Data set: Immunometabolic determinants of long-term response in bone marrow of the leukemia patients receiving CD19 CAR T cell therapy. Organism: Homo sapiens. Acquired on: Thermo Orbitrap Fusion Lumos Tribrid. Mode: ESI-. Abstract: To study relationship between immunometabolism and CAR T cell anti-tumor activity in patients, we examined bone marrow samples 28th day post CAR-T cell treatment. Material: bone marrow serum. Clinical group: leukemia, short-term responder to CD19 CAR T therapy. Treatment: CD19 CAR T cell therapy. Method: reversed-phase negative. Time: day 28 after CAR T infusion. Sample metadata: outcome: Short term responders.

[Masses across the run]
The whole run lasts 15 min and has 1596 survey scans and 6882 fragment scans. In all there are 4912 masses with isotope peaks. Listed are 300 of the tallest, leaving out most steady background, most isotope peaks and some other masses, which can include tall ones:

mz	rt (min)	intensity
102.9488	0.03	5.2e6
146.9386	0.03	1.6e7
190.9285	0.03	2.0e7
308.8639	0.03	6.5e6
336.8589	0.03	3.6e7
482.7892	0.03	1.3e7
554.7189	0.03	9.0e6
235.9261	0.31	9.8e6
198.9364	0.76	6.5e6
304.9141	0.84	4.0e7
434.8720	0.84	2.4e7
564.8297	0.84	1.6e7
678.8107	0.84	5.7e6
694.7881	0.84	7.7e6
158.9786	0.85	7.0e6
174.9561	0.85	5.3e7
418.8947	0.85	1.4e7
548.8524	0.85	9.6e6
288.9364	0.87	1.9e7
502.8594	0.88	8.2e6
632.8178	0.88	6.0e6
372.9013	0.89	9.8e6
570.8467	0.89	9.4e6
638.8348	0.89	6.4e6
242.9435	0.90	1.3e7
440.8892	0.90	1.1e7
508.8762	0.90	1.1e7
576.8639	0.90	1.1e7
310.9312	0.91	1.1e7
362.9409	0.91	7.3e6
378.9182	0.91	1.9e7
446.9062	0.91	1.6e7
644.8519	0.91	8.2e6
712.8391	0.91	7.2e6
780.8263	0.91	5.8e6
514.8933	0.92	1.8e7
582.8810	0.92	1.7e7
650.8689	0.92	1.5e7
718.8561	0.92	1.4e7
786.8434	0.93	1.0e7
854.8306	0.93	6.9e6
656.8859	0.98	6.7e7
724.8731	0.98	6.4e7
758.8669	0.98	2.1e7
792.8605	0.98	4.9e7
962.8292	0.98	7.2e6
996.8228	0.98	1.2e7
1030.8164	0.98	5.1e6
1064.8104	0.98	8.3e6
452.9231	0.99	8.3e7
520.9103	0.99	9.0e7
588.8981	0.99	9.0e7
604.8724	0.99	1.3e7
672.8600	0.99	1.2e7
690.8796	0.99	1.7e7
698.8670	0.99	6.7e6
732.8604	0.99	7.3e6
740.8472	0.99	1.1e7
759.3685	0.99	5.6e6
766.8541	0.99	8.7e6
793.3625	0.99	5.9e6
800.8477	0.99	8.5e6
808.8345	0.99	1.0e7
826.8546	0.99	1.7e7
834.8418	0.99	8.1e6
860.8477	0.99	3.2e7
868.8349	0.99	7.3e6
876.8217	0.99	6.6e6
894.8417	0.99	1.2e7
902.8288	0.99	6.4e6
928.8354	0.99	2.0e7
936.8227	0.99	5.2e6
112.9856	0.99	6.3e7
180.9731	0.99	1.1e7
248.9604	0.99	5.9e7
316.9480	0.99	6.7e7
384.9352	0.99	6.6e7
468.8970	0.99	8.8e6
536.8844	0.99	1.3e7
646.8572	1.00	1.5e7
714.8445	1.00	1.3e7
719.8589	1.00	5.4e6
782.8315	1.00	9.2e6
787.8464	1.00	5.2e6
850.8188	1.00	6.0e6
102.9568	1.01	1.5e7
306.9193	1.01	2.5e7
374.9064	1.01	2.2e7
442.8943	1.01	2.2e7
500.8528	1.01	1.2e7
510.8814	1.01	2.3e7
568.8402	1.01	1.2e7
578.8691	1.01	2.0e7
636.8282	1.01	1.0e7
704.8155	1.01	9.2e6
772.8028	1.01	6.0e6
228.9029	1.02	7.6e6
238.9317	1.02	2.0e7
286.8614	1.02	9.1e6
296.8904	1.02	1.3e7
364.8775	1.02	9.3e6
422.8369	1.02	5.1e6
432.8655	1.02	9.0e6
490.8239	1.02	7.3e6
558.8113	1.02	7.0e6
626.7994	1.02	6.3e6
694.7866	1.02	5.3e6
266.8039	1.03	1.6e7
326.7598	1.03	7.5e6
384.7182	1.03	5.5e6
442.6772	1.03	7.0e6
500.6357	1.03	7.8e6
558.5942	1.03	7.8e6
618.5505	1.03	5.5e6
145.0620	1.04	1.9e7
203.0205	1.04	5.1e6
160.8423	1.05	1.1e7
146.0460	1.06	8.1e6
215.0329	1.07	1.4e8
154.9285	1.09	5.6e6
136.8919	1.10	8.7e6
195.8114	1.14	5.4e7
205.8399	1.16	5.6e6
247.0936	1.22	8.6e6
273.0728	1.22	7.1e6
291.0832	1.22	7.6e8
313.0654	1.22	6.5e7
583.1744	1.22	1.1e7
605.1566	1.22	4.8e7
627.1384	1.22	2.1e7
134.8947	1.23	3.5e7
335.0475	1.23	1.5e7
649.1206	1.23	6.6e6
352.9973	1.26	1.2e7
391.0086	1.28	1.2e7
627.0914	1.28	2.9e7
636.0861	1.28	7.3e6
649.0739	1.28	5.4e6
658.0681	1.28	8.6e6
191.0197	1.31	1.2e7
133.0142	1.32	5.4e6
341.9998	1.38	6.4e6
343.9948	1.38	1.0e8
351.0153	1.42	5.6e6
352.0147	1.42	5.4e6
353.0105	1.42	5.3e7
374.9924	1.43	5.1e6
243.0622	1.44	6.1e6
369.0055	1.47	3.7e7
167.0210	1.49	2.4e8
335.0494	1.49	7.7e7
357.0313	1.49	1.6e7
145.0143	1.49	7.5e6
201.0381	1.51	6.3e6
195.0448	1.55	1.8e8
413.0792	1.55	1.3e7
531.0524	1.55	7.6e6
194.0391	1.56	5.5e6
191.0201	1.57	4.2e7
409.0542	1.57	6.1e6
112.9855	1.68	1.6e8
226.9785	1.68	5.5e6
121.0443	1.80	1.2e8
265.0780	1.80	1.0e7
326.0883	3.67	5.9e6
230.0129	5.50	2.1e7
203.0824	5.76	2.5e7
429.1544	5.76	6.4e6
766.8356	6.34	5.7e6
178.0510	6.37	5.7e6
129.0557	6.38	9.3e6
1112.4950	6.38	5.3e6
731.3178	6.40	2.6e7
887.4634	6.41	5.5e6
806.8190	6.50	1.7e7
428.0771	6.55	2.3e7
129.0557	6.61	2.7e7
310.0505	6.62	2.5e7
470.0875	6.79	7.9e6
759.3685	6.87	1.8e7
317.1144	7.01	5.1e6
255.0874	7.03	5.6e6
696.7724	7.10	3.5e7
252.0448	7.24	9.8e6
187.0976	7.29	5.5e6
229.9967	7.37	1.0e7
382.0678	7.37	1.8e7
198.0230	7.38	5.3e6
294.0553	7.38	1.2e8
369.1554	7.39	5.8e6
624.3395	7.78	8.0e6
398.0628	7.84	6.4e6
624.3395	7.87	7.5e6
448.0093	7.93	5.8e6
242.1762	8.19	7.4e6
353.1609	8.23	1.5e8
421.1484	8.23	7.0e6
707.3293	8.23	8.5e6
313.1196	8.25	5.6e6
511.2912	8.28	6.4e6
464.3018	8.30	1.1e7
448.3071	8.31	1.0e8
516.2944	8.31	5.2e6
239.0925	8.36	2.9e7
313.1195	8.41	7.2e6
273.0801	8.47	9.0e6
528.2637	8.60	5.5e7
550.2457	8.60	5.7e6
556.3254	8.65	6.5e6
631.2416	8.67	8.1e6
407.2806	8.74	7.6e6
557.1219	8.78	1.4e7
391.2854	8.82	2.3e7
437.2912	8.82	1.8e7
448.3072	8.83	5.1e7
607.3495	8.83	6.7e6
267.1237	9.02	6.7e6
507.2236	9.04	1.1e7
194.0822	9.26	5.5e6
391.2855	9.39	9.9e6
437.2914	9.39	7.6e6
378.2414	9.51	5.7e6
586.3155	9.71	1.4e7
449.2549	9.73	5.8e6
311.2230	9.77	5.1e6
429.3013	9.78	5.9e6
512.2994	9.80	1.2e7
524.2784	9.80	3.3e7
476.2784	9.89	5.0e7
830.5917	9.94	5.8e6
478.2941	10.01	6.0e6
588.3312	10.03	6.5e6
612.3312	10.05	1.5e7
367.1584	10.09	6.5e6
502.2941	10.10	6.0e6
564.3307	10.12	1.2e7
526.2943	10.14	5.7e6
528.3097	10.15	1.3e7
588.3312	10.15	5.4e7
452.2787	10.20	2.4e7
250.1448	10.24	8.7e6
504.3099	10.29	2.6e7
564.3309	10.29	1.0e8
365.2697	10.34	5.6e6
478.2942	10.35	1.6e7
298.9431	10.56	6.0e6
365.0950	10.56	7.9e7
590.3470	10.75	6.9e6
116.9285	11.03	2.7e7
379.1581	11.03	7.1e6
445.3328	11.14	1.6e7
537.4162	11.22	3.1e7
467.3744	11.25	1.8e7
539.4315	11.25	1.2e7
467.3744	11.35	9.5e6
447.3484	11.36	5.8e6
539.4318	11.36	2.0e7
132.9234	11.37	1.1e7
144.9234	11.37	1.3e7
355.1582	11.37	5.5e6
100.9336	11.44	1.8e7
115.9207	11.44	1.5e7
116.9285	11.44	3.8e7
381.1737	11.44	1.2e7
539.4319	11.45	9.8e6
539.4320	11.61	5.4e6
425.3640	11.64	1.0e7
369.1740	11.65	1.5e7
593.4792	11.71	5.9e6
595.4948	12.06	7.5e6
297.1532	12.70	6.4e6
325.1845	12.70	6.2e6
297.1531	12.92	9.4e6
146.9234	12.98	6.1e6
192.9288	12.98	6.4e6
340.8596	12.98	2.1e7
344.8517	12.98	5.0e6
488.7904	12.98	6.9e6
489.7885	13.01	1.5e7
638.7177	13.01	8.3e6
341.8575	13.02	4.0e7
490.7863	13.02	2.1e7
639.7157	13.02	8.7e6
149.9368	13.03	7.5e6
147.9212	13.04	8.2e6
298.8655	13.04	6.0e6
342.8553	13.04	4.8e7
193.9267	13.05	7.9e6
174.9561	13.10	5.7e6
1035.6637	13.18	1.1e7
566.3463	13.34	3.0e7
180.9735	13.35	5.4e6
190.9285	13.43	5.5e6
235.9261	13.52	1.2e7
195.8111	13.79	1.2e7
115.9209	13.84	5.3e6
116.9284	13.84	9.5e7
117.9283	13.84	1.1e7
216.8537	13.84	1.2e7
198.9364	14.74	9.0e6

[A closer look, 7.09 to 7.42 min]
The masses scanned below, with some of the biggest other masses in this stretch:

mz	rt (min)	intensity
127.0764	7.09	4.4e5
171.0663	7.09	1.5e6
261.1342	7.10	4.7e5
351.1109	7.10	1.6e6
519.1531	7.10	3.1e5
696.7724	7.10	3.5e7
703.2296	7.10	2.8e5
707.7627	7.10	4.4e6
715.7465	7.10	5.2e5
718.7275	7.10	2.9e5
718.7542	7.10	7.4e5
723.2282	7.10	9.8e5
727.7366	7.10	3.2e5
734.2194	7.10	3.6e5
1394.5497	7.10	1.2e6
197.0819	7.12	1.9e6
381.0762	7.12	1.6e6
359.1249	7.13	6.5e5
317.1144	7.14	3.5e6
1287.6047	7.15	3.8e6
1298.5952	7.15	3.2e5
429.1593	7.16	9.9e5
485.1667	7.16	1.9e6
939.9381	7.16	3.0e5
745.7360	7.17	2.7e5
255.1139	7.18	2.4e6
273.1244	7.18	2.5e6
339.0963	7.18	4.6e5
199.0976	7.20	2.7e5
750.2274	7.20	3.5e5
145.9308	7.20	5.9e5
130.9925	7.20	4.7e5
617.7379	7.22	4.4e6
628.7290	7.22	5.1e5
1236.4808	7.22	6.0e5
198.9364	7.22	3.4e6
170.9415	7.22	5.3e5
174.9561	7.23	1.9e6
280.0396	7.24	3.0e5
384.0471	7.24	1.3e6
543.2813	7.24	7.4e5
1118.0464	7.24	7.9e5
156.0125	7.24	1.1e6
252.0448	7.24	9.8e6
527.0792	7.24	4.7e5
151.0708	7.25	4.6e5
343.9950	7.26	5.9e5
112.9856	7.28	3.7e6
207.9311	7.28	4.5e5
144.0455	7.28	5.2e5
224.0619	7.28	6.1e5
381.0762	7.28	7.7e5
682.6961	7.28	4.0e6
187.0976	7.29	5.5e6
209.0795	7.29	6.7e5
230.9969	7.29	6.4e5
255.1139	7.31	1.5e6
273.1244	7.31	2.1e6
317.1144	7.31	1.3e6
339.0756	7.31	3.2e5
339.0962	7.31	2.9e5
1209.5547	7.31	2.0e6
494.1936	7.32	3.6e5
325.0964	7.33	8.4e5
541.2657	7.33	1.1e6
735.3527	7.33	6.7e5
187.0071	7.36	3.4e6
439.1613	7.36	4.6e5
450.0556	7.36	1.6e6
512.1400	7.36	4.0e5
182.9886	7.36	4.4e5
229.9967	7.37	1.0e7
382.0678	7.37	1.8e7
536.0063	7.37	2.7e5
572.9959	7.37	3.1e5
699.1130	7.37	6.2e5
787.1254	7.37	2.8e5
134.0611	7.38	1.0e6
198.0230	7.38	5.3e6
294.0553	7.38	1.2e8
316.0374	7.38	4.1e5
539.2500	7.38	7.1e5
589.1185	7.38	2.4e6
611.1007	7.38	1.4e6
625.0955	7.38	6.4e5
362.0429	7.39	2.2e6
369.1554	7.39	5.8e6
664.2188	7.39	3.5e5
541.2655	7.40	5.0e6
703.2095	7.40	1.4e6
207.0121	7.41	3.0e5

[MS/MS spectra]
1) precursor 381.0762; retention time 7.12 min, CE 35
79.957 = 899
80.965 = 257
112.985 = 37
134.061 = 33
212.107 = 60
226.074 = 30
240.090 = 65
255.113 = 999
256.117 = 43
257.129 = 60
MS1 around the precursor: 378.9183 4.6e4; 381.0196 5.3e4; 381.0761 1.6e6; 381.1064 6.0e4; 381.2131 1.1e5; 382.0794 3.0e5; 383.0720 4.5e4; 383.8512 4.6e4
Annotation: Tentative formulas, best first: C16H17N2O7S- 0.86. The first would be C16H18N2O7S as [M-H]-. Under C16H17N2O7S-: assigned ions: 257.129 C15H17N2O2-, 255.113 C15H15N2O2-, 212.107 C14H14NO-, 80.965 HO3S-.

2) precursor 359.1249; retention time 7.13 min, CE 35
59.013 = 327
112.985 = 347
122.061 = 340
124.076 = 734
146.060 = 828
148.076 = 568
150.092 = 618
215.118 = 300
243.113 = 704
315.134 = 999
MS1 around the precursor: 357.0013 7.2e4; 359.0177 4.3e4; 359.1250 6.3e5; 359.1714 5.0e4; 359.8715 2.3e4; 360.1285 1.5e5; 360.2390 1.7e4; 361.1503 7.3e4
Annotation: Ion C18H19N2O6-, likely [M-H]- of C18H20N2O6; structure open.
Assigned peaks:
59.013: C2H3O2-
122.061: C7H8NO-
124.076: C7H10NO-
146.060: C9H8NO-
148.076: C9H10NO-
150.092: C9H12NO-
215.118: C13H15N2O- loss of C5H4O5
243.113: C14H15N2O2- loss of C4H4O4
315.134: C17H19N2O4- loss of CO2
Ranked candidates for C18H20N2O6 [M-H]-:
CC1=C(CCC(=O)O)C(=Cc2[nH]c(C=O)c(C)c2CCC(=O)O)NC1=O (in silico), p=12%
other, p=88%

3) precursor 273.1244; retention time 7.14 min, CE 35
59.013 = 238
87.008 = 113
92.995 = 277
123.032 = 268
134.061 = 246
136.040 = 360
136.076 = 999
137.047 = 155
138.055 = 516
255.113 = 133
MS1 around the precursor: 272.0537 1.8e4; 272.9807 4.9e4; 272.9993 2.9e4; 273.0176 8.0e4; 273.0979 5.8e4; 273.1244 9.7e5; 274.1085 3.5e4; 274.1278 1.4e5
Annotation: Best ion formula, uncertain: C15H17N2O3-. This ion alone may not settle the call.
Assigned peaks:
59.013: C2H3O2-
87.008: C3H3O3- loss of C12H14N2
123.032: C6H5NO2-•
134.061: C8H8NO- loss of C7H9NO2
136.040: C7H6NO2- loss of C8H11NO
136.076: C8H10NO- loss of C7H7NO2
137.047: C7H7NO2-•
138.055: C7H8NO2- loss of C8H9NO
255.113: C15H15N2O2- loss of H2O

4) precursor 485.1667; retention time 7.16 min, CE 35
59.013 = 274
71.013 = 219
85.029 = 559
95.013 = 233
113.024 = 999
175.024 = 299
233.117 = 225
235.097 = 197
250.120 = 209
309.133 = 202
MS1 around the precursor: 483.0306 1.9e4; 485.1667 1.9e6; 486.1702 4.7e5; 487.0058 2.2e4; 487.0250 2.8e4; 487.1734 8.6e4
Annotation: Composition C22H29O12-; not identified further.
Assigned peaks:
59.013: C2H3O2-
71.013: C3H3O2-
85.029: C4H5O2-
95.013: C5H3O2-
113.024: C5H5O3-
175.024: C6H7O6-
233.117: C14H17O3-
235.097: C13H15O4-
250.120: C14H18O4-•
309.133: C16H21O6- loss of C6H8O6

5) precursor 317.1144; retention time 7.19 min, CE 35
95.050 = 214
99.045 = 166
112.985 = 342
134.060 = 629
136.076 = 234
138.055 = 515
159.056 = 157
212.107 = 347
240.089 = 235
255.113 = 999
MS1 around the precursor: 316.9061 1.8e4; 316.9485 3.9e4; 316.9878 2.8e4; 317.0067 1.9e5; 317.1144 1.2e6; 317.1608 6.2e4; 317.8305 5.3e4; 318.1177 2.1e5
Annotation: Tentatively C=CC1=C(C)C(O)(C=C2NC(=O)C(CCC(=O)O)=C2C)NC1=O or a related isomer (C16H18N2O5, [M-H]-). A better scan would help confirm this.
Assigned peaks:
95.050: C6H7O-
99.045: C5H7O2-
134.060: C8H8NO- loss of C8H9NO4
136.076: C8H10NO- loss of C8H7NO4
138.055: C7H8NO2- loss of C9H9NO3
159.056: C9H7N2O- loss of C7H10O4
212.107: C14H14NO- loss of C2H3NO4
240.089: C14H12N2O2-•
255.113: C15H15N2O2- loss of CH2O3
Ranked candidates for C16H18N2O5 [M-H]-:
C=CC1=C(C)C(O)(C=C2NC(=O)C(CCC(=O)O)=C2C)NC1=O, p=7%
C=CC1=C(C)C(=O)NC1(O)C=C1NC(=O)C(CCC(=O)O)=C1C, p=6%
C=CC1=C(C)C(=CC2(O)NC(=O)C(CCC(=O)O)=C2C)NC1=O, p=3%
other, p=84%

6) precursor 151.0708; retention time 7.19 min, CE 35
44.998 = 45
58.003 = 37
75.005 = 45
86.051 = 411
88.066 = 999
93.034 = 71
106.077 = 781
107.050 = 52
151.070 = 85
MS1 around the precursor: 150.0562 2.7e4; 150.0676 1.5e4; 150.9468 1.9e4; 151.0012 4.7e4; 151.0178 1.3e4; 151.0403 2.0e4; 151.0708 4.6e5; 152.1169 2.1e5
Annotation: No confident match or formula.

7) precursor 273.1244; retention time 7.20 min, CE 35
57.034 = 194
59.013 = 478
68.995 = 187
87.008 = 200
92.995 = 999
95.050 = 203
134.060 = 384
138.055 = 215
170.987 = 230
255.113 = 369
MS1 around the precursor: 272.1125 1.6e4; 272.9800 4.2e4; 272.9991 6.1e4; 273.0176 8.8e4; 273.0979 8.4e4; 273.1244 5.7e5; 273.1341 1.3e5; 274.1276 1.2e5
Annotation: Best ion formula, uncertain: C15H17N2O3-. This ion alone may not settle the call.
Assigned peaks:
57.034: C3H5O-
59.013: C2H3O2-
87.008: C3H3O3- loss of C12H14N2
95.050: C6H7O- loss of C9H10N2O2
134.060: C8H8NO- loss of C7H9NO2
138.055: C7H8NO2- loss of C8H9NO
255.113: C15H15N2O2- loss of H2O

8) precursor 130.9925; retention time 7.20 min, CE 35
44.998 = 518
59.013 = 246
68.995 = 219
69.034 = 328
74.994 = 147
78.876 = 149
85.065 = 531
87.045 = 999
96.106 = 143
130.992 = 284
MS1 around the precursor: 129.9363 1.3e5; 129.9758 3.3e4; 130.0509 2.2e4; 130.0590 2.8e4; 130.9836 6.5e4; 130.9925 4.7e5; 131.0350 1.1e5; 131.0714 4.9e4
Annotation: Unknown.

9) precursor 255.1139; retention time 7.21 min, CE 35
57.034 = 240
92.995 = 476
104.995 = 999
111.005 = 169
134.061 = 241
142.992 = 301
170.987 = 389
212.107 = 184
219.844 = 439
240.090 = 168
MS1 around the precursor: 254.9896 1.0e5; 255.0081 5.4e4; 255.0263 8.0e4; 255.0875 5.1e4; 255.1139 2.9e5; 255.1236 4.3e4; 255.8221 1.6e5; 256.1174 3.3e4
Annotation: Appears at about the same time as scan 3, which has this ion among its fragments, so it may be a piece formed before the scan. Without that clue: Best ion formula, uncertain: C15H15N2O2-. Much of the strong signal is not assigned to this ion. The spectrum may be mixed.

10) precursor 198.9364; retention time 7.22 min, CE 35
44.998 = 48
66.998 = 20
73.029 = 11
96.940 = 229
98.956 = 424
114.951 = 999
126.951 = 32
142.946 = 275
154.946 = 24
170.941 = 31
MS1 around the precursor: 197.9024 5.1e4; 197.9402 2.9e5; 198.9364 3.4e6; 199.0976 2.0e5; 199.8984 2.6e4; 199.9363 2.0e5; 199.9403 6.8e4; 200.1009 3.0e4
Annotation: Reads as inorganic or metal-containing ion.

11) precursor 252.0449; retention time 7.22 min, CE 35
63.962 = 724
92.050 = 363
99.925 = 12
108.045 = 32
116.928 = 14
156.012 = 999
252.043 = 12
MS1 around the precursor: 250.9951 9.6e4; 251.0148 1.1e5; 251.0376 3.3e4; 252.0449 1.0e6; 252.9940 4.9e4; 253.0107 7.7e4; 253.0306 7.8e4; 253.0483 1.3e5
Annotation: Ion C10H10N3O3S-, likely [M-H]- of C10H11N3O3S; structure open. Likely class: Benzene and substituted derivatives.
Assigned peaks:
92.050: C6H6N- loss of C4H4N2O3S
156.012: C6H6NO2S- loss of C4H4N2O
252.043: C10H10N3O3S- (precursor)

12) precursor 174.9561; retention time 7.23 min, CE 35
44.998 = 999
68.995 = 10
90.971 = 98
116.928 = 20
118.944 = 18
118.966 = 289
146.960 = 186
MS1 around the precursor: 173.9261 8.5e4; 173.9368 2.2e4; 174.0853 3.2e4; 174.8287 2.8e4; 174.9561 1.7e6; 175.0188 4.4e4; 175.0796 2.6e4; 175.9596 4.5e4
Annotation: Reads as inorganic or metal-containing ion.

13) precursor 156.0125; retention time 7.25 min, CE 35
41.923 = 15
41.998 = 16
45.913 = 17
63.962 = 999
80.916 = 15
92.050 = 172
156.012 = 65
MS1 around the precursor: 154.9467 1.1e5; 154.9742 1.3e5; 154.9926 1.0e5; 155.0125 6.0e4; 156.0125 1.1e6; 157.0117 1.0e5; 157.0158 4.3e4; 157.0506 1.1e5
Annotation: Comes out with scan 11, whose fragments include this mass, so it may be a piece formed before the scan. Without that clue: Composition C6H6NO2S-; not identified further.
Assigned peaks:
92.050: C6H6N- loss of O2S
156.012: C6H6NO2S- (precursor)

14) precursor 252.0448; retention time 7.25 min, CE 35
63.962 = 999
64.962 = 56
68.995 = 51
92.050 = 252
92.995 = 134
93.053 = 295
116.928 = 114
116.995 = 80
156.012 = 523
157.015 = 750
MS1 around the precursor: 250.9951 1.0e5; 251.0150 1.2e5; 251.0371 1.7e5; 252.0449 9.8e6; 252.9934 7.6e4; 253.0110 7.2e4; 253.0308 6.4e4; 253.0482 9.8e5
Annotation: Ion C10H10N3O3S-, likely [M-H]- of C10H11N3O3S; structure open. A better scan would help confirm this.
Assigned peaks:
92.050: C6H6N- loss of C4H4N2O3S
156.012: C6H6NO2S- loss of C4H4N2O

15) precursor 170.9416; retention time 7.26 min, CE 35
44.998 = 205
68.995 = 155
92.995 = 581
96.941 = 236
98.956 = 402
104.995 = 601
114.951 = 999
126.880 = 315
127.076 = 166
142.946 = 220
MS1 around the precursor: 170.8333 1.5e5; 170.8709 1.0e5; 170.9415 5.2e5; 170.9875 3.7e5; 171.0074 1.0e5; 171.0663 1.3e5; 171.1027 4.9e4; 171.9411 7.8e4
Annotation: No annotation. The spectrum may be mixed.

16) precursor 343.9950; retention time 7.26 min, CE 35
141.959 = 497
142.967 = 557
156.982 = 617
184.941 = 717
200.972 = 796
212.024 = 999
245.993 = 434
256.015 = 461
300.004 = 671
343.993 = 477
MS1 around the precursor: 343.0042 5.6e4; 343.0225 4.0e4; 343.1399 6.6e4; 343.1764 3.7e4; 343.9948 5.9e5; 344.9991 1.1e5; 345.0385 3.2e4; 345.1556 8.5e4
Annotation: Reads as inorganic or metal-containing ion.

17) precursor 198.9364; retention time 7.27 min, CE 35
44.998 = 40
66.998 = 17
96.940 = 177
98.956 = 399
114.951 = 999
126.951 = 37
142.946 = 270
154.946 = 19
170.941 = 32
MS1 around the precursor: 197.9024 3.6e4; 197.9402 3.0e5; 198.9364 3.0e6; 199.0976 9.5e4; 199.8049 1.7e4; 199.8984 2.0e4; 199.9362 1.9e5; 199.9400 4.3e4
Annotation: Reads as inorganic or metal-containing ion.

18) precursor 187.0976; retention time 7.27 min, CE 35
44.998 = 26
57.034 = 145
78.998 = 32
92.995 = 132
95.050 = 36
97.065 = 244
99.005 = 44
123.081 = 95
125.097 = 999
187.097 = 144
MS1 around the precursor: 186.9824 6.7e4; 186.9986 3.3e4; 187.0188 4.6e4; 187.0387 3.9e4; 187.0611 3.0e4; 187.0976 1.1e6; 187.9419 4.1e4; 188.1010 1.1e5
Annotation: Ion C9H15O4-, likely [M-H]- of C9H16O4; structure open.
Assigned peaks:
57.034: C3H5O- loss of C6H10O3
97.065: C6H9O- loss of C3H6O3
123.081: C8H11O- loss of CH2O2 + H2O
125.097: C8H13O- loss of CH2O3
187.097: C9H15O4- (precursor)

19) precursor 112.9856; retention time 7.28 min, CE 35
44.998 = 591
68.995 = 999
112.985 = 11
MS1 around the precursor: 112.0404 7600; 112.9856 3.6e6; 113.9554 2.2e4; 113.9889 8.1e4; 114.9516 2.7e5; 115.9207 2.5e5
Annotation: Likely Trifluoroacetic acid, O=C(O)C(F)(F)F (C2HF3O2, [M-H]-).
Assigned peaks:
68.995: CF3- loss of CO2
112.985: C2F3O2- (precursor)
Ranked candidates for C2HF3O2 [M-H]-:
Trifluoroacetic acid, O=C(O)C(F)(F)F, p=81%
other, p=19%

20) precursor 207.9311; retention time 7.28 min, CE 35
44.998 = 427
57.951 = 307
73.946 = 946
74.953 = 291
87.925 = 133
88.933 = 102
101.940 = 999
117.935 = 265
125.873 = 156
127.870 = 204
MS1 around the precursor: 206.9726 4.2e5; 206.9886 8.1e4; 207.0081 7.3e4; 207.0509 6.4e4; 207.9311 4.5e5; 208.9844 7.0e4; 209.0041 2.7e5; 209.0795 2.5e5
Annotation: Reads as inorganic or metal-containing ion.

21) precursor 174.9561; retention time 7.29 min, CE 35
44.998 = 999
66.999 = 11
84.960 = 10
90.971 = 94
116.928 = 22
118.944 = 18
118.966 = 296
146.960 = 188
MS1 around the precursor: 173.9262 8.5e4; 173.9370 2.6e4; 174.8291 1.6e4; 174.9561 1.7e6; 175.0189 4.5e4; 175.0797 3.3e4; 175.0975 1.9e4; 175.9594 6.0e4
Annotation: Reads as inorganic or metal-containing ion.

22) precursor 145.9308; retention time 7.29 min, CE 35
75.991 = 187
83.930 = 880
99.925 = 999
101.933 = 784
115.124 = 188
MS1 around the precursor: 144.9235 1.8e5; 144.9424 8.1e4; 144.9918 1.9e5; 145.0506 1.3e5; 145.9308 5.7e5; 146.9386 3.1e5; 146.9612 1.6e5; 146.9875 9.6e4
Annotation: Reads as inorganic or metal-containing ion.

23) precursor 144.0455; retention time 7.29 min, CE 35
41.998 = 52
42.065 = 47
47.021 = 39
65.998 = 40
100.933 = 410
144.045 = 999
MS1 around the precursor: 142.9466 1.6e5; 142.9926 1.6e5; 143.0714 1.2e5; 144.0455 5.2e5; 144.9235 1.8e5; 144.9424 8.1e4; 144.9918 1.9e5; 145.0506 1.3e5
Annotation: Ion C9H6NO-, likely [M-H]- of C9H7NO; structure open.

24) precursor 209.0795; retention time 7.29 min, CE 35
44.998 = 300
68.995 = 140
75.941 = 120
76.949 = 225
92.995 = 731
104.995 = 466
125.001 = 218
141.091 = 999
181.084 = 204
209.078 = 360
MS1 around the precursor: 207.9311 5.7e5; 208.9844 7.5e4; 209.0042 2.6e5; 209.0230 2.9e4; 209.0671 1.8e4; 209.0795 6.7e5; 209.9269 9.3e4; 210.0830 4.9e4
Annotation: Comes out with scan 18, and together they fit one molecule, C9H16O4, as [M-H]- there and [M+Na-2H]- here. So this ion is probably C9H14NaO4-.
Assigned peaks:
44.998: CHO2- loss of C8H13NaO2
68.995: CH2NaO2- loss of C8H12O2
92.995: C3H2NaO2- loss of C6H12O2
104.995: C4H2NaO2- loss of C5H12O2
141.091: C8H13O2- loss of CHNaO2
181.084: C8H14NaO3- loss of CO
209.078: C9H14NaO4- (precursor)

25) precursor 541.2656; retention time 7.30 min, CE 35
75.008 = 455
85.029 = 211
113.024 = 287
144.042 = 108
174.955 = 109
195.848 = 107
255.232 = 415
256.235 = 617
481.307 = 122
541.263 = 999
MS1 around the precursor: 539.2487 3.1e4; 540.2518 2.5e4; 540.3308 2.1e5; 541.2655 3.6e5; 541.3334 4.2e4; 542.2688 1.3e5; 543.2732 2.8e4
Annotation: Best ion formula, uncertain: C27H41O11-. A better scan would help confirm this.
Assigned peaks:
75.008: C2H3O3-
85.029: C4H5O2-
113.024: C5H5O3-
255.232: C16H31O2-
541.263: C27H41O11- (precursor)

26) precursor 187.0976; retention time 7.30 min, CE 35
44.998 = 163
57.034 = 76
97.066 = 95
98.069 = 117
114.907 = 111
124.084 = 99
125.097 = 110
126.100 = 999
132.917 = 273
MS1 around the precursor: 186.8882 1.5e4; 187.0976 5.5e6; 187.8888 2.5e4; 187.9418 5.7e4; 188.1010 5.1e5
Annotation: Composition C9H15O4-; not identified further. Much of the strong signal is not assigned to this ion.

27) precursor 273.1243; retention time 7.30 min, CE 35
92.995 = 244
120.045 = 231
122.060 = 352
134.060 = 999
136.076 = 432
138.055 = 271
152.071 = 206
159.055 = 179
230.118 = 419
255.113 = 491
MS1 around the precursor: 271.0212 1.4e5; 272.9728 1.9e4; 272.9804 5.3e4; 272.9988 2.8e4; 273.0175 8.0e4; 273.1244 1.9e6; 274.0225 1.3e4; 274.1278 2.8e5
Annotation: Best ion formula, uncertain: C15H17N2O3-.
Assigned peaks:
120.045: C7H6NO- loss of C8H11NO2
122.060: C7H8NO- loss of C8H9NO2
134.060: C8H8NO- loss of C7H9NO2
136.076: C8H10NO- loss of C7H7NO2
138.055: C7H8NO2- loss of C8H9NO
152.071: C8H10NO2- loss of C7H7NO
159.055: C9H7N2O- loss of C6H10O2
230.118: C14H16NO2- loss of HNCO
255.113: C15H15N2O2- loss of H2O

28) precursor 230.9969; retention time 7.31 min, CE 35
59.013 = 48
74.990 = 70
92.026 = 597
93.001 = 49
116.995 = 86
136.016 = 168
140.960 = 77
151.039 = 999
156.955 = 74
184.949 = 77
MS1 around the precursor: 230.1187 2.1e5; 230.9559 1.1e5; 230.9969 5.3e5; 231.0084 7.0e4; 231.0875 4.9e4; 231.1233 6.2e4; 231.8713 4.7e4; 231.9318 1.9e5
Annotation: Composition C8H7O6S-; not identified further.
Assigned peaks:
59.013: C2H3O2- loss of C6H4O4S
74.990: C2H3OS- loss of C6H4O5
92.026: C6H4O-•
136.016: C7H4O3-•
151.039: C8H7O3- loss of SO3

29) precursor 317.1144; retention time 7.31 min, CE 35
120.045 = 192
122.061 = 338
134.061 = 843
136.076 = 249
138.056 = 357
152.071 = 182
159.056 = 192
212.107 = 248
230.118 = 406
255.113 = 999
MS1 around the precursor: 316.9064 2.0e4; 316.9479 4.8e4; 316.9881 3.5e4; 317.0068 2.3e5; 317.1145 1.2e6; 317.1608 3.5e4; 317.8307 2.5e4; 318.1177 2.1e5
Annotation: Tentatively C=CC1=C(C)C(O)(C=C2NC(=O)C(CCC(=O)O)=C2C)NC1=O or a related isomer (C16H18N2O5, [M-H]-). A better scan would help confirm this.
Assigned peaks:
120.045: C7H6NO- loss of C9H11NO4
122.061: C7H8NO- loss of C9H9NO4
134.061: C8H8NO- loss of C8H9NO4
136.076: C8H10NO- loss of C8H7NO4
138.056: C7H8NO2- loss of C9H9NO3
152.071: C8H10NO2- loss of C8H7NO3
159.056: C9H7N2O- loss of C7H10O4
212.107: C14H14NO- loss of C2H3NO4
230.118: C14H16NO2- loss of C2HNO3
255.113: C15H15N2O2- loss of CH2O3
Ranked candidates for C16H18N2O5 [M-H]-:
C=CC1=C(C)C(O)(C=C2NC(=O)C(CCC(=O)O)=C2C)NC1=O, p=7%
C=CC1=C(C)C(=O)NC1(O)C=C1NC(=O)C(CCC(=O)O)=C1C, p=6%
C=CC1=C(C)C(=CC2(O)NC(=O)C(CCC(=O)O)=C2C)NC1=O, p=3%
other, p=84%

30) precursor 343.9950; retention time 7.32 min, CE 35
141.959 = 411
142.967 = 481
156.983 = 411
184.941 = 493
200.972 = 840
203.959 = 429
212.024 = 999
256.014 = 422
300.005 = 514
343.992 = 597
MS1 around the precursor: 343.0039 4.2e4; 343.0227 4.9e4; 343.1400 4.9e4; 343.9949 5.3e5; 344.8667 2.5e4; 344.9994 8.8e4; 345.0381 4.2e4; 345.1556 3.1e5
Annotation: Reads as inorganic or metal-containing ion.

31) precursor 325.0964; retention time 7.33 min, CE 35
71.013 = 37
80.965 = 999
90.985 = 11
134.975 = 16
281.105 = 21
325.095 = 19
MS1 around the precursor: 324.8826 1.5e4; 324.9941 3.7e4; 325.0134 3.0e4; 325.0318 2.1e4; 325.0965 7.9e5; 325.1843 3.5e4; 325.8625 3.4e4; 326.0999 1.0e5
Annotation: Ion C12H21O8S-, likely [M-H]- of C12H22O8S; structure open.
Assigned peaks:
80.965: HO3S-
325.095: C12H21O8S- (precursor)

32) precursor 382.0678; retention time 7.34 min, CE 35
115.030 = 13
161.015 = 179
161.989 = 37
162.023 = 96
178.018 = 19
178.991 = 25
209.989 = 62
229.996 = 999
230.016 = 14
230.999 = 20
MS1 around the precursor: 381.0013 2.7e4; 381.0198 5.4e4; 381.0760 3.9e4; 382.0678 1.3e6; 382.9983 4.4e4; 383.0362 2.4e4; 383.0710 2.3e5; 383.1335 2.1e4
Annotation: Ion C16H14F2N3O4S-, likely [M-H]- of C16H15F2N3O4S; structure open.
Assigned peaks:
162.023: C5H8NO3S-
229.996: C8H4F2N2O2S-•

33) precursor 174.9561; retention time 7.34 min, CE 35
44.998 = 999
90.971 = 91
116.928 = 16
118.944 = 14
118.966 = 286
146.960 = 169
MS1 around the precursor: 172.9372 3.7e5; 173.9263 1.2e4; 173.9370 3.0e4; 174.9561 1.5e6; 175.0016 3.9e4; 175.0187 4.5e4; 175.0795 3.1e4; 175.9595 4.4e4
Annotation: Reads as inorganic or metal-containing ion.

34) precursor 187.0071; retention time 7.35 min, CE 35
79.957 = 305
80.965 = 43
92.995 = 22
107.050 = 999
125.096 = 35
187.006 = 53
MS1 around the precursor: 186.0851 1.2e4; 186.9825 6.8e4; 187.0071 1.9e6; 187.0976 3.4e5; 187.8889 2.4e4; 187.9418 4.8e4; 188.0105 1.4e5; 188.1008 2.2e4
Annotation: Composition C7H7O4S-; not identified further. Possibly formed in the source.
Assigned peaks:
80.965: HO3S- loss of C7H6O
107.050: C7H7O- loss of SO3
187.006: C7H7O4S- (precursor)

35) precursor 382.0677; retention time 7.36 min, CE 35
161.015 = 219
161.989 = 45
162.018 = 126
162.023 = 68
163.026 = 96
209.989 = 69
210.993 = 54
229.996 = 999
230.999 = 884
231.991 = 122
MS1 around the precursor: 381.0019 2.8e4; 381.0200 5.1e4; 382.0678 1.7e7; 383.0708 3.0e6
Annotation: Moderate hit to Pantoprazole, [nH]1c(S(=O)Cc2nccc(OC)c2OC)nc2ccc(OC(F)F)cc12; C16H15F2N3O4S as [M-H]-. The formula is firmer than the structure.
Assigned peaks:
229.996: C8H4F2N2O2S-•

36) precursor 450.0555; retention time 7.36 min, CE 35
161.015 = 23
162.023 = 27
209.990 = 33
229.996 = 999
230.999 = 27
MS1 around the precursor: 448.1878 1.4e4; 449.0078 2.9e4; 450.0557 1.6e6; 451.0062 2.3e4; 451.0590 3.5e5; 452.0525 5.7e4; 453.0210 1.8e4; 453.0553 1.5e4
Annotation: Appears at about the same time as scan 35, and together they fit one molecule, C16H15F2N3O4S, as [M-H]- there and [M-H+HCOONa]- here. Likely Pantoprazole, COc1ccnc(CS(=O)c2nc3cc(OC(F)F)ccc3[nH]2)c1OC (C16H15F2N3O4S, [M-H+HCOONa]-). Likely class: Benzimidazoles. This ion alone may not settle the call.

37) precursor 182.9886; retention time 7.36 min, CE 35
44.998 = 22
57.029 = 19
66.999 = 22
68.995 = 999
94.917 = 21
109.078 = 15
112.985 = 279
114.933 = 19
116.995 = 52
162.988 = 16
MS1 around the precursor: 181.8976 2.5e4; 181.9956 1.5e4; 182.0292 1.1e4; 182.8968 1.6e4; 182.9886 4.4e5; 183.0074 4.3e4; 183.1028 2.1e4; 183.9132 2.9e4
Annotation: Composition C3HF6O2-; not identified further. Likely class: Organooxygen compounds.
Assigned peaks:
68.995: CF3- loss of C2HF3O2
112.985: C2F3O2- loss of CHF3

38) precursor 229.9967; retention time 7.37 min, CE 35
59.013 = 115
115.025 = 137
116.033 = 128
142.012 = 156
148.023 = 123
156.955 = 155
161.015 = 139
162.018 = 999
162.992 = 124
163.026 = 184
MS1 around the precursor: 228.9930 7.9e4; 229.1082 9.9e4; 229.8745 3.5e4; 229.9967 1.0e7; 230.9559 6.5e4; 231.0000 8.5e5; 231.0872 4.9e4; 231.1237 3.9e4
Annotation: No confident match or formula.

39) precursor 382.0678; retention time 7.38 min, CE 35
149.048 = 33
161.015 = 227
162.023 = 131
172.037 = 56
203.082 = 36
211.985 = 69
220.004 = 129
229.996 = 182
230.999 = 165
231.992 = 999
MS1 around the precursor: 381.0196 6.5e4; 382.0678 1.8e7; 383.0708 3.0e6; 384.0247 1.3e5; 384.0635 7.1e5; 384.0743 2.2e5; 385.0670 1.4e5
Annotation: Comes out with scan 36, and together they fit one molecule, C16H15F2N3O4S, as [M-H+HCOONa]- there and [M-H]- here. [M-H]- of C16H15F2N3O4S; best candidate, uncertain: Pantoprazole, COc1ccnc(CS(=O)c2nc3cc(OC(F)F)ccc3[nH]2)c1OC.
Assigned peaks:
162.023: C5H8NO3S-
229.996: C8H4F2N2O2S-•
Ranked candidates for C16H15F2N3O4S [M-H]-:
Pantoprazole, COc1ccnc(CS(=O)c2nc3cc(OC(F)F)ccc3[nH]2)c1OC, p=53%
other, p=47%

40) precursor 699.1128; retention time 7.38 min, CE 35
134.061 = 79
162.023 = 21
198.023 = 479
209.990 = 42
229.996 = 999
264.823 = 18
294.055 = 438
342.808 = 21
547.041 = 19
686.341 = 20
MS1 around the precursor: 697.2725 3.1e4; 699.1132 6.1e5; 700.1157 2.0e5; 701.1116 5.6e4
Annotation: C23H30FN4O16P2- fits the precursor's mass; [M-H]- of C23H31FN4O16P2. Structure not assigned.
Assigned peaks:
134.061: C8H8NO-

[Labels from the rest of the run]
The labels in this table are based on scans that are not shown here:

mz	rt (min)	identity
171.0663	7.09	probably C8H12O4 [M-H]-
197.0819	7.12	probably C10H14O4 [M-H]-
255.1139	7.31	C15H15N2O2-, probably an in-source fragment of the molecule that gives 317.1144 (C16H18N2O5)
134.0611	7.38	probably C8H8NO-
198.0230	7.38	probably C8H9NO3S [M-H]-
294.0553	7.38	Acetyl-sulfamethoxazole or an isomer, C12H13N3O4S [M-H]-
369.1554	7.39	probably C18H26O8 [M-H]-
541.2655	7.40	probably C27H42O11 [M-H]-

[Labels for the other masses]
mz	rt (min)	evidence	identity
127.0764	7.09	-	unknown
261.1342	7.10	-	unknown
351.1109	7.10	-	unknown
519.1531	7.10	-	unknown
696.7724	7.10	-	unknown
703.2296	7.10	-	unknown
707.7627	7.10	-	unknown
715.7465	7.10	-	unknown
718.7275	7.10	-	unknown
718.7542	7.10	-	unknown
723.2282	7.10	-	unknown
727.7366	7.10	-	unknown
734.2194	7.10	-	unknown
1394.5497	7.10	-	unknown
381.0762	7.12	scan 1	unknown
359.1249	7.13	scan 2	probably C18H20N2O6 [M-H]-
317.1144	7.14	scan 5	tentatively C=CC1=C(C)C(O)(C=C2NC(=O)C(CCC(=O)O)=C2C)NC1=O or an isomer, C16H18N2O5 [M-H]-
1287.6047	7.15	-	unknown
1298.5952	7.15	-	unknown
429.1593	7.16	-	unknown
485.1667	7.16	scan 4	C22H29O12-
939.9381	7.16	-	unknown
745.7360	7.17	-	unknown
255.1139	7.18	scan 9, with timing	C15H15N2O2-, probably an in-source fragment of the molecule that gives 273.1244 (tentatively C15H17N2O3-)
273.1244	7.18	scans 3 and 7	tentatively C15H17N2O3-
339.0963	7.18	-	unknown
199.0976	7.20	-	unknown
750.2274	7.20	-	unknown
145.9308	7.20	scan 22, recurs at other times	probably an inorganic or metal-containing ion (perhaps background, or a peak's tail)
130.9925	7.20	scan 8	unknown
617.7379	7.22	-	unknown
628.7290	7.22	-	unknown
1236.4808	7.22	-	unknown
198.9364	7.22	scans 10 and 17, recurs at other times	probably an inorganic or metal-containing ion (perhaps background, or a peak's tail)
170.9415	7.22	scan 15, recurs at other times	unknown (perhaps background, or a peak's tail)
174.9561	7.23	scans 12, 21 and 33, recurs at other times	probably an inorganic or metal-containing ion (perhaps background, or a peak's tail)
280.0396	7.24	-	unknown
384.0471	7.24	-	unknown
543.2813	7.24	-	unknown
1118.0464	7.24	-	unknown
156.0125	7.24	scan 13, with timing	C6H6NO2S-, probably an in-source fragment of the molecule that gives 252.0448 (C10H11N3O3S)
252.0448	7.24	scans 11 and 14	probably C10H11N3O3S [M-H]-
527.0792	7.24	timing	probably [2M+Na-2H]- of the molecule that gives 252.0448 (C10H11N3O3S)
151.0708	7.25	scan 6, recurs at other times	unknown (perhaps background, or a peak's tail)
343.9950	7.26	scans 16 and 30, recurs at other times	probably an inorganic or metal-containing ion (perhaps background, or a peak's tail)
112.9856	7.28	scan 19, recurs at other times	likely Trifluoroacetic acid, C2HF3O2 [M-H]-, usually a lab contaminant (perhaps background, or a peak's tail)
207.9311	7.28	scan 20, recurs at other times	probably an inorganic or metal-containing ion (perhaps background, or a peak's tail)
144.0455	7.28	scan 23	probably C9H7NO [M-H]-
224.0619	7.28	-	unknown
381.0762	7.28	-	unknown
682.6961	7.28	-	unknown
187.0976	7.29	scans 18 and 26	probably C9H16O4 [M-H]-
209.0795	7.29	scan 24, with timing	probably [M+Na-2H]- of the molecule that gives 187.0976 (C9H16O4)
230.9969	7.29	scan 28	C8H7O6S-
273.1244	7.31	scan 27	tentatively C15H17N2O3-
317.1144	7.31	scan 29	tentatively C=CC1=C(C)C(O)(C=C2NC(=O)C(CCC(=O)O)=C2C)NC1=O or an isomer, C16H18N2O5 [M-H]-
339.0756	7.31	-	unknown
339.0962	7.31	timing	probably [M+Na-2H]- of the molecule that gives 317.1144 (C16H18N2O5)
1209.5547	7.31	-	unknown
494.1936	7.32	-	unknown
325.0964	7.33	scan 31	probably C12H22O8S [M-H]-
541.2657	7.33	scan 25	tentatively C27H41O11-
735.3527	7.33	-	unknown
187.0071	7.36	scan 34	C7H7O4S-
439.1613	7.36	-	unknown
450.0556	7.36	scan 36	likely Pantoprazole, C16H15F2N3O4S [M-H+HCOONa]-
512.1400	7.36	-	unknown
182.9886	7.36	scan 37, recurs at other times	C3HF6O2- (perhaps background, or a peak's tail)
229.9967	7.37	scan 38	unknown
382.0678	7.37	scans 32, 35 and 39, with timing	probably [M-H]- of the molecule that gives 450.0556 (likely Pantoprazole)
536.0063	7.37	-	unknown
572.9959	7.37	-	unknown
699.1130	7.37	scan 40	probably C23H31FN4O16P2 [M-H]-
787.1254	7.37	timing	probably [2M+Na-2H]- of the molecule that gives 450.0556 (likely Pantoprazole)
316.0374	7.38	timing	probably [M+Na-2H]- of the molecule that gives 294.0553 (Acetyl-sulfamethoxazole or an isomer)
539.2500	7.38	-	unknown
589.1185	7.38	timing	probably [2M-H]- of the molecule that gives 294.0553 (Acetyl-sulfamethoxazole or an isomer)
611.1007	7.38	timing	probably [2M+Na-2H]- of the molecule that gives 294.0553 (Acetyl-sulfamethoxazole or an isomer)
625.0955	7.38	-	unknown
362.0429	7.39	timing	probably [M-H+HCOONa]- of the molecule that gives 294.0553 (Acetyl-sulfamethoxazole or an isomer)
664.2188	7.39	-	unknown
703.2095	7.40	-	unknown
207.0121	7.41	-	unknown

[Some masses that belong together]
- At 7.24 min, 3 masses probably come from one molecule, C10H11N3O3S: 252.0448 [M-H]-, 527.0792 [2M+Na-2H]- and 156.0125 fragment.
- At 7.29 min, 2 masses probably come from one molecule, C9H16O4: 187.0976 [M-H]- and 209.0795 [M+Na-2H]-.
- At 7.31 min, 3 masses probably come from one molecule, tentatively C=CC1=C(C)C(O)(C=C2NC(=O)C(CCC(=O)O)=C2C)NC1=O or an isomer (C16H18N2O5): 317.1144 [M-H]-, 339.0962 [M+Na-2H]- and 255.1139 fragment.
- At 7.36 min, 3 masses probably come from one molecule, likely Pantoprazole (C16H15F2N3O4S): 450.0556 [M-H+HCOONa]-, 382.0678 [M-H]- and 787.1254 [2M+Na-2H]-.
- At 7.38 min, 5 masses probably come from one molecule, Acetyl-sulfamethoxazole or an isomer (C12H13N3O4S): 294.0553 [M-H]-, 316.0374 [M+Na-2H]-, 362.0429 [M-H+HCOONa]-, 589.1185 [2M-H]- and 611.1007 [2M+Na-2H]-.